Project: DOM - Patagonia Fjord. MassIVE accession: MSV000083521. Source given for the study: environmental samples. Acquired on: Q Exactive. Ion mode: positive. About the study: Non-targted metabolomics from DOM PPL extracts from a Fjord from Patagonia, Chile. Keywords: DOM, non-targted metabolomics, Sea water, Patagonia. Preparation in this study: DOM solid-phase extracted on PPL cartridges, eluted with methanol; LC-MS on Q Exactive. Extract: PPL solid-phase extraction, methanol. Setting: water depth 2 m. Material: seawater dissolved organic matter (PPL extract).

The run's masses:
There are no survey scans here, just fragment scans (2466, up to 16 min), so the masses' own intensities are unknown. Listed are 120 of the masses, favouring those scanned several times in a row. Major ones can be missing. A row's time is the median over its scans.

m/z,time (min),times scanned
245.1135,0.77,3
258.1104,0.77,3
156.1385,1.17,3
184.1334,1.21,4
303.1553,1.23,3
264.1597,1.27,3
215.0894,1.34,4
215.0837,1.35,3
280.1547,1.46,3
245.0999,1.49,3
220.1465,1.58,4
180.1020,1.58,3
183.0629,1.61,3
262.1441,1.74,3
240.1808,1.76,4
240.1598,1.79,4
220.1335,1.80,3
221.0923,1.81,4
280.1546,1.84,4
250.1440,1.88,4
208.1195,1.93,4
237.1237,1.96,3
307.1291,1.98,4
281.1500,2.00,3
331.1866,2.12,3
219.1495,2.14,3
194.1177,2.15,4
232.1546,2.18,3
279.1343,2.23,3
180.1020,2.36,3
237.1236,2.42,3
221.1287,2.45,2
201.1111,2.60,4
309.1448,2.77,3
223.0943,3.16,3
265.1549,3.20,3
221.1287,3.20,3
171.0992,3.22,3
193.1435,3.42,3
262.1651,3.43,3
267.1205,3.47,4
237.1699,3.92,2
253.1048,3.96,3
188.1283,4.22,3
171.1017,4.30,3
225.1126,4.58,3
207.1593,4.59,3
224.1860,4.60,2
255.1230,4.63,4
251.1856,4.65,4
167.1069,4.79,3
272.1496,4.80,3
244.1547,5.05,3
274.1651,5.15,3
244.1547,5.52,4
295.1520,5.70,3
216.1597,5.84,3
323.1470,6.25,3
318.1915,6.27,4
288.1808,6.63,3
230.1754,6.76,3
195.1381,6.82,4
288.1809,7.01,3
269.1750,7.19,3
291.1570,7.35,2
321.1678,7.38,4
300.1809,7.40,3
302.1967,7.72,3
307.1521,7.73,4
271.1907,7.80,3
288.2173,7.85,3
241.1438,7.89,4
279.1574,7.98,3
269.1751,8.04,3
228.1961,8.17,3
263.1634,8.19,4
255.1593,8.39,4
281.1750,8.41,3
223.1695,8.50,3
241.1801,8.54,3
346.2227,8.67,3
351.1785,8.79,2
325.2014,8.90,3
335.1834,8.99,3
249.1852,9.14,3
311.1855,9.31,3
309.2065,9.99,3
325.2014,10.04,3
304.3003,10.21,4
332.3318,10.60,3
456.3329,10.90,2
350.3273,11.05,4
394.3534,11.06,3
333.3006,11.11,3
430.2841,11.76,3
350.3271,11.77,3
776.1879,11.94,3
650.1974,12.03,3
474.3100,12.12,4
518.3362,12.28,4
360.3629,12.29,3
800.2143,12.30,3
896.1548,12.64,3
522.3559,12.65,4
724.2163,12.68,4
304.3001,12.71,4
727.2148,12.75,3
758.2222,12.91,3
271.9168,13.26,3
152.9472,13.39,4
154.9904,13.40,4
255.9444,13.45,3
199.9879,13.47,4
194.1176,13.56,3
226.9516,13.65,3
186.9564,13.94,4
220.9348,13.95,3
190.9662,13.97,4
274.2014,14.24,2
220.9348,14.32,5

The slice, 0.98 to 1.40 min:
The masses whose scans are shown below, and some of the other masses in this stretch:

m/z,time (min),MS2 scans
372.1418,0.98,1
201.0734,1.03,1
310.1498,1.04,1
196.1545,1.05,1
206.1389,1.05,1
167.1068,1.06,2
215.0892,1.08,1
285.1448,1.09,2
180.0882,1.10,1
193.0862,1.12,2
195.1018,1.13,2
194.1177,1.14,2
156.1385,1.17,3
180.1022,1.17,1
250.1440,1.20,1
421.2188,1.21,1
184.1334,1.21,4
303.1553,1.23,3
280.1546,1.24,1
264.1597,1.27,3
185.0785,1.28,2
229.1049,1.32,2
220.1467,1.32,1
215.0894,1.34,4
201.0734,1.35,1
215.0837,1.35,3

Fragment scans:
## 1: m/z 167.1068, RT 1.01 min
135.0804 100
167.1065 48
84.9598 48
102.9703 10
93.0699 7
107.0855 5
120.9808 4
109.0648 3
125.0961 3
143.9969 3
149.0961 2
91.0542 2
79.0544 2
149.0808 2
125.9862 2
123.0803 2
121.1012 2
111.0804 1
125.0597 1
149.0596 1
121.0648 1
The ion is C10H15O2+.
Peak assignments:
167.1065 precursor
135.0804 C9H11O+ (loss of CH4O)
107.0855 C8H11+ (loss of C2H4O2)
93.0699 C7H9+ (loss of C3H6O2)

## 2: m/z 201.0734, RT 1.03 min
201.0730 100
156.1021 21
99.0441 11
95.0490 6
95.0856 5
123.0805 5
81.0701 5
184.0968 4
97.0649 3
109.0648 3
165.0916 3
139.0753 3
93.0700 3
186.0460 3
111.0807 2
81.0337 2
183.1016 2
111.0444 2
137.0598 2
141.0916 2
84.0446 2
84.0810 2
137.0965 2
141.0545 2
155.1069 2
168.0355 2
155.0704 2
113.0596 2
Ion formula probably C7H14NaO5+. A better scan would help confirm this.

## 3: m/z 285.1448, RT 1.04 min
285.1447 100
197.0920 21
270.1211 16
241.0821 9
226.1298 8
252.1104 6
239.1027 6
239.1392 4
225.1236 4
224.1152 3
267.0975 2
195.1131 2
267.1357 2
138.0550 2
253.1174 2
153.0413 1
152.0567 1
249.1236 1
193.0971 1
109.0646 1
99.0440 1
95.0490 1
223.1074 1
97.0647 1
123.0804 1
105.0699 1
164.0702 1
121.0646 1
Formula C13H20N2O5, ion [M+H]+. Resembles Palythene (CC=CNC1=C(OC)C(=NCC(=O)O)CC(O)(CO)C1) but not peak for peak; possibly an isomer. Ambiguous: CCC=NC1=C(OC)C(=NCC(=O)O)CC(O)(CO)C1 fits too.
Peak assignments:
285.1447 precursor
270.1211 C12H18N2O5+•
241.0821 C10H13N2O5+ (loss of C3H8)
239.1027 C11H15N2O4+ (loss of C2H6O)
224.1152 C11H16N2O3+•
197.0920 C9H13N2O3+ (loss of C4H8O2)
195.1131 C10H15N2O2+ (loss of C3H6O3)
138.0550 C7H8NO2+

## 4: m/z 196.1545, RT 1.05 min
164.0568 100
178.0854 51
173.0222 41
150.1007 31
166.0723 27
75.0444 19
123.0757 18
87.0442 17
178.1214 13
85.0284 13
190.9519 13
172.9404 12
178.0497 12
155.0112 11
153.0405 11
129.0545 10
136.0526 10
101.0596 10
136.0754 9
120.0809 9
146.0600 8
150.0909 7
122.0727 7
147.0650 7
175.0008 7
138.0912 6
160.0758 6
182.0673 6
Ion formula probably C8H22NO4+. This spectrum alone may not be enough to confirm it.

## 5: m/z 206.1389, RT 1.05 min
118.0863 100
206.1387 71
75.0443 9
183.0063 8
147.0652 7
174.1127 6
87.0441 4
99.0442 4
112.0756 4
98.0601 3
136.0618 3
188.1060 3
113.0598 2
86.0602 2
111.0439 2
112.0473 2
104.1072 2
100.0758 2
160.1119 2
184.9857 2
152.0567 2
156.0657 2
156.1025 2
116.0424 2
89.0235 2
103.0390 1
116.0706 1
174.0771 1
Ion C9H20NO4+, likely [M+H]+ of C9H19NO4; structure open.
Peak assignments:
206.1387 precursor
174.1127 C8H16NO3+ (loss of CH4O)
147.0652 C6H11O4+ (loss of C3H9N)
118.0863 C5H12NO2+ (loss of C4H8O2)
99.0442 C5H7O2+
87.0441 C4H7O2+
75.0443 C3H7O2+

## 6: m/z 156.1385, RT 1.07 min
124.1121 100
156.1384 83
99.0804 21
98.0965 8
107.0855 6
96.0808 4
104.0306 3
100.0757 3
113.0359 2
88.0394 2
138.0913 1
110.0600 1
Ion C9H18NO+, likely [M+H]+ of C9H17NO; structure open.
Peak assignments:
156.1384 precursor
124.1121 C8H14N+ (loss of CH4O)
107.0855 C8H11+
99.0804 C6H11O+ (loss of C3H7N)
98.0965 C6H12N+ (loss of C3H6O)
96.0808 C6H10N+ (loss of C3H8O)

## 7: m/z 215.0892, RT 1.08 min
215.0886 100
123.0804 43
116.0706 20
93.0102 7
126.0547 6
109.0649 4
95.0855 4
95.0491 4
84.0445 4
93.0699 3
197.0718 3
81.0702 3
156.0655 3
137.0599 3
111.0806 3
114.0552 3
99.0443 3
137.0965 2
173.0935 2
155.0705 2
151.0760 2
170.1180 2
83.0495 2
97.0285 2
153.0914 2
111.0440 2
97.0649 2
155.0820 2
Ion formula probably C8H16NaO5+. A better scan would help confirm this.
Peak assignments:
215.0886 precursor
155.0705 C8H11O3+
137.0599 C8H9O2+
111.0806 C7H11O+
111.0440 C6H7O2+
109.0649 C7H9O+
99.0443 C5H7O2+
97.0649 C6H9O+
97.0285 C5H5O2+
95.0855 C7H11+
95.0491 C6H7O+
93.0699 C7H9+
83.0495 C5H7O+
81.0702 C6H9+

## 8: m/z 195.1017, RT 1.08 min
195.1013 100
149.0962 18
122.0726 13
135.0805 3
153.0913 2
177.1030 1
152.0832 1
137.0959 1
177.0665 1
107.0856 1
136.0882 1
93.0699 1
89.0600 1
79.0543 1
Ion C11H15O3+, likely [M+H]+ of C11H14O3; structure open.
Peak assignments:
195.1013 precursor
153.0913 C9H13O2+ (loss of C2H2O)
149.0962 C10H13O+ (loss of CH2O2)
137.0959 C9H13O+ (loss of C2H2O2)
135.0805 C9H11O+ (loss of C2H4O2)
122.0726 C8H10O+•
Chance of each structure for C11H14O3 [M+H]+:
Anisyl propionate, CCC(=O)OCc1ccc(OC)cc1 14%
not listed 86%

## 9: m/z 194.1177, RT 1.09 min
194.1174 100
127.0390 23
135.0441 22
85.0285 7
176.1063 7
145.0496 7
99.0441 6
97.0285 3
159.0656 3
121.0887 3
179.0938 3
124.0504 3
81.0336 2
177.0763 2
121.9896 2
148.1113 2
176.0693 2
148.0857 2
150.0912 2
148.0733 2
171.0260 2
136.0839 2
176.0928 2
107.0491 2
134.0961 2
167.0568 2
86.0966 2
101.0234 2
Losses from the precursor: H2O to 176.1063, C3H9N to 135.0441. Low-mass fragments fit 150.0912 C9H12NO+, 134.0961 C9H12N+, 124.0504 C5H6N3O+, 107.0491 C7H7O+, 99.0441 C5H7O2+, 97.0285 C5H5O2+, 86.0966 C5H12N+, 85.0285 C4H5O2+, 81.0336 C5H5O+.

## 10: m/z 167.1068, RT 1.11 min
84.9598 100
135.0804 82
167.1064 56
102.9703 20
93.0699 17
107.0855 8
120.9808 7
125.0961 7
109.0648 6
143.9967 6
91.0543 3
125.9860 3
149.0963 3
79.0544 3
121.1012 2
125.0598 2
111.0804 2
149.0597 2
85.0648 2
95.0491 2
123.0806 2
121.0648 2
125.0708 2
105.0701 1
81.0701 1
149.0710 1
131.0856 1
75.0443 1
The ion is C10H15O2+.

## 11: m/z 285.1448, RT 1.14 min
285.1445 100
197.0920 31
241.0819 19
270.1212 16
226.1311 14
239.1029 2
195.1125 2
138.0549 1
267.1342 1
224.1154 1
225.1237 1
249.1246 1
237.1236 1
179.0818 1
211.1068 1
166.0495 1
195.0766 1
Palythene, C13H20N2O5, [M+H]+, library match (level 2). SMILES CC=CNC1=C(OC)C(=NCC(=O)O)CC(O)(CO)C1 The spectrum does not separate it from CCC=NC1=C(OC)C(=NCC(=O)O)CC(O)(CO)C1.
Peak assignments:
285.1445 precursor
270.1212 C12H18N2O5+•
267.1342 C13H19N2O4+ (loss of H2O)
241.0819 C10H13N2O5+ (loss of C3H8)
239.1029 C11H15N2O4+ (loss of C2H6O)
226.1311 C11H18N2O3+•
197.0920 C9H13N2O3+ (loss of C4H8O2)
195.1125 C10H15N2O2+ (loss of C3H6O3)
179.0818 C9H11N2O2+
138.0549 C7H8NO2+

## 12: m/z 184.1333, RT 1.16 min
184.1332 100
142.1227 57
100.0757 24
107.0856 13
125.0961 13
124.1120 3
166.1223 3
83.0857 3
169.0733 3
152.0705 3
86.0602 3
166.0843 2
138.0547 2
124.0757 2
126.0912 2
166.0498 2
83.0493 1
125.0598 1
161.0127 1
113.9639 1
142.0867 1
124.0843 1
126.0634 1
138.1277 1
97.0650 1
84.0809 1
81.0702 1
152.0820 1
The ion is C10H18NO2+.
Peak assignments:
184.1332 precursor
166.1223 C10H16NO+ (loss of H2O)
142.1227 C8H16NO+ (loss of C2H2O)
125.0961 C8H13O+ (loss of C2H5NO)
124.1120 C8H14N+ (loss of C2H4O2)
107.0856 C8H11+ (loss of C2H7NO2)
100.0757 C5H10NO+ (loss of C5H8O)
86.0602 C4H8NO+ (loss of C6H10O)
83.0857 C6H11+

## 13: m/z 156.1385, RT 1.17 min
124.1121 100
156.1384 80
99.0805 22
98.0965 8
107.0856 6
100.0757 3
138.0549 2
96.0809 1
Ion C9H18NO+, likely [M+H]+ of C9H17NO; structure open.
Peak assignments:
156.1384 precursor
124.1121 C8H14N+ (loss of CH4O)
107.0856 C8H11+
99.0805 C6H11O+ (loss of C3H7N)
98.0965 C6H12N+ (loss of C3H6O)

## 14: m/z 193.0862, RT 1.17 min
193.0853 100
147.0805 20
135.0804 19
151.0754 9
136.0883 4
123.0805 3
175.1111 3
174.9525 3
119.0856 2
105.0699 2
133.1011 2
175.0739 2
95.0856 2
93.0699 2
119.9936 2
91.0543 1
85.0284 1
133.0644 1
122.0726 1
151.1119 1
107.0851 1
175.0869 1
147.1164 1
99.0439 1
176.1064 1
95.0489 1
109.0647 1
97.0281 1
The ion is C11H13O3+.
Peak assignments:
193.0853 precursor
151.0754 C9H11O2+ (loss of C2H2O)
147.0805 C10H11O+ (loss of CH2O2)
136.0883 C9H12O+•
135.0804 C9H11O+ (loss of C2H2O2)
133.0644 C9H9O+ (loss of C2H4O2)
119.0856 C9H11+ (loss of C2H2O3)
107.0851 C8H11+ (loss of C3H2O3)
105.0699 C8H9+ (loss of C3H4O3)
99.0439 C5H7O2+ (loss of C6H6O)
95.0856 C7H11+ (loss of C4H2O3)
95.0489 C6H7O+ (loss of C5H6O2)
93.0699 C7H9+
91.0543 C7H7+
85.0284 C4H5O2+

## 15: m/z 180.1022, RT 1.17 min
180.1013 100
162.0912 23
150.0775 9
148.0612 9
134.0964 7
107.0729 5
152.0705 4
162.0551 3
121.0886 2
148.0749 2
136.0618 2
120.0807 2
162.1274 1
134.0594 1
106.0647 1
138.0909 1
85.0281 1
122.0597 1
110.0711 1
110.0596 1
Ion C10H14NO2+, likely [M+H]+ of C10H13NO2; structure open.
Peak assignments:
180.1013 precursor
162.0912 C10H12NO+ (loss of H2O)
152.0705 C8H10NO2+ (loss of C2H4)
148.0749 C9H10NO+ (loss of CH4O)
134.0964 C9H12N+ (loss of CH2O2)
120.0807 C8H10N+ (loss of C2H4O2)
107.0729 C7H9N+•
Chance of each structure for C10H13NO2 [M+H]+:
fusaric acid, CCCCc1ccc(C(=O)O)nc1 9%
3-(5-ethyl-2-pyridinyl)propanoic acid, CCc1ccc(CCC(=O)O)nc1 4%
not listed 87%

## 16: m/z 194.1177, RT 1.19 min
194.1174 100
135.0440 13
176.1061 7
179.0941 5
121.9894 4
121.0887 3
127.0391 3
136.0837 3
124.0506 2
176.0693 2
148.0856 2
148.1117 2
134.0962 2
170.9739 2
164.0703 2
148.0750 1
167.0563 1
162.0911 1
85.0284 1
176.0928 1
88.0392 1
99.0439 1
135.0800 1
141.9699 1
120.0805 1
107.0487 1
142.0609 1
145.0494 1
Ion C11H16NO2+, likely [M+H]+ of C11H15NO2; structure open.
Peak assignments:
194.1174 precursor
179.0941 C10H13NO2+•
176.1061 C11H14NO+ (loss of H2O)
164.0703 C9H10NO2+ (loss of C2H6)
162.0911 C10H12NO+ (loss of CH4O)
148.1117 C10H14N+ (loss of CH2O2)
148.0750 C9H10NO+ (loss of C2H6O)
135.0800 C9H11O+ (loss of C2H5NO)
135.0440 C8H7O2+ (loss of C3H9N)
134.0962 C9H12N+ (loss of C2H4O2)
120.0805 C8H10N+ (loss of C3H6O2)
107.0487 C7H7O+ (loss of C4H9NO)
99.0439 C5H7O2+ (loss of C6H9N)
88.0392 C3H6NO2+
85.0284 C4H5O2+

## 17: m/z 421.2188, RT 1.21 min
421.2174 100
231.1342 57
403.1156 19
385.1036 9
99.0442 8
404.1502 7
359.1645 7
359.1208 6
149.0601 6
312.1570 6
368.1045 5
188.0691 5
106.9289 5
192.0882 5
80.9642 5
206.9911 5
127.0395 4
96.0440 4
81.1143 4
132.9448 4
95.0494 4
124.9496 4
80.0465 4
Low-mass fragments fit 99.0442 C5H7O2+, 96.0440 C5H6NO+, 95.0494 C6H7O+.

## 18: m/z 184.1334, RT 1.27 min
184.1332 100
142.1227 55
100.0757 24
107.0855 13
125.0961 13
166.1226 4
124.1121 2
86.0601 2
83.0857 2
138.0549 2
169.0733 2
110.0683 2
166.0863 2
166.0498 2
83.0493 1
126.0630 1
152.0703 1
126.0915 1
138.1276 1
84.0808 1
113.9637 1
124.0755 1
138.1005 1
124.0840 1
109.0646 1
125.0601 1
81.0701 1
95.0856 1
The ion is C10H18NO2+.
Peak assignments:
184.1332 precursor
166.1226 C10H16NO+ (loss of H2O)
142.1227 C8H16NO+ (loss of C2H2O)
125.0961 C8H13O+ (loss of C2H5NO)
124.1121 C8H14N+ (loss of C2H4O2)
107.0855 C8H11+ (loss of C2H7NO2)
100.0757 C5H10NO+ (loss of C5H8O)
86.0601 C4H8NO+ (loss of C6H10O)
83.0857 C6H11+

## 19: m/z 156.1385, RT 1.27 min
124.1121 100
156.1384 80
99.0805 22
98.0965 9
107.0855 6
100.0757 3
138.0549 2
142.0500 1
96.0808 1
Ion C9H18NO+, likely [M+H]+ of C9H17NO; structure open.
Peak assignments:
156.1384 precursor
124.1121 C8H14N+ (loss of CH4O)
107.0855 C8H11+
99.0805 C6H11O+ (loss of C3H7N)
98.0965 C6H12N+ (loss of C3H6O)

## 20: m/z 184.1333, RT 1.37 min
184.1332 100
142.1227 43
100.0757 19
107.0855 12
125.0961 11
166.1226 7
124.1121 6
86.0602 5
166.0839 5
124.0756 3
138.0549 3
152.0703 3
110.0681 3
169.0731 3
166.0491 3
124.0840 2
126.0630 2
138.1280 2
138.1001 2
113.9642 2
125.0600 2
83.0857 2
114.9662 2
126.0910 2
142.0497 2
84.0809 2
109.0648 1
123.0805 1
The ion is C10H18NO2+.
Peak assignments:
184.1332 precursor
166.1226 C10H16NO+ (loss of H2O)
142.1227 C8H16NO+ (loss of C2H2O)
138.1280 C9H16N+ (loss of CH2O2)
126.0910 C7H12NO+ (loss of C3H6O)
125.0961 C8H13O+ (loss of C2H5NO)
125.0600 C7H9O2+ (loss of C3H9N)
124.1121 C8H14N+ (loss of C2H4O2)
124.0756 C7H10NO+ (loss of C3H8O)
107.0855 C8H11+ (loss of C2H7NO2)
100.0757 C5H10NO+ (loss of C5H8O)
86.0602 C4H8NO+ (loss of C6H10O)
83.0857 C6H11+

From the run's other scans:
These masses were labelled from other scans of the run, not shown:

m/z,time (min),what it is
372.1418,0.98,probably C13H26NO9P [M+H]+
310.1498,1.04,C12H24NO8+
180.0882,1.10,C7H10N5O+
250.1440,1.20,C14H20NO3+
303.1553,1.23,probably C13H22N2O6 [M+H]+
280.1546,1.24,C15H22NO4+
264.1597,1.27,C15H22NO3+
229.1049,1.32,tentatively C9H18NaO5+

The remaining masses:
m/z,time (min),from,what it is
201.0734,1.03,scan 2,tentatively C7H14NaO5+
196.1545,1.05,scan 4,tentatively C8H22NO4+
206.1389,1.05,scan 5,probably C9H19NO4 [M+H]+
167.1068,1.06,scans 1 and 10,C10H15O2+
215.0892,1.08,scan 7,tentatively C8H16NaO5+
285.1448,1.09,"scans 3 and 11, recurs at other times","putatively Palythene or an isomer, C13H20N2O5 [M+H]+ (perhaps background, or a peak's tail)"
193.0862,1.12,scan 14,C11H13O3+
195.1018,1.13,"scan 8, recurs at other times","probably C11H14O3 [M+H]+ (perhaps background, or a peak's tail)"
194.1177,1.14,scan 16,probably C11H15NO2 [M+H]+
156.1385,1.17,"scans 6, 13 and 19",probably C9H17NO [M+H]+
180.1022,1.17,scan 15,probably C10H13NO2 [M+H]+
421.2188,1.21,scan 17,unknown
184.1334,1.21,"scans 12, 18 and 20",C10H18NO2+
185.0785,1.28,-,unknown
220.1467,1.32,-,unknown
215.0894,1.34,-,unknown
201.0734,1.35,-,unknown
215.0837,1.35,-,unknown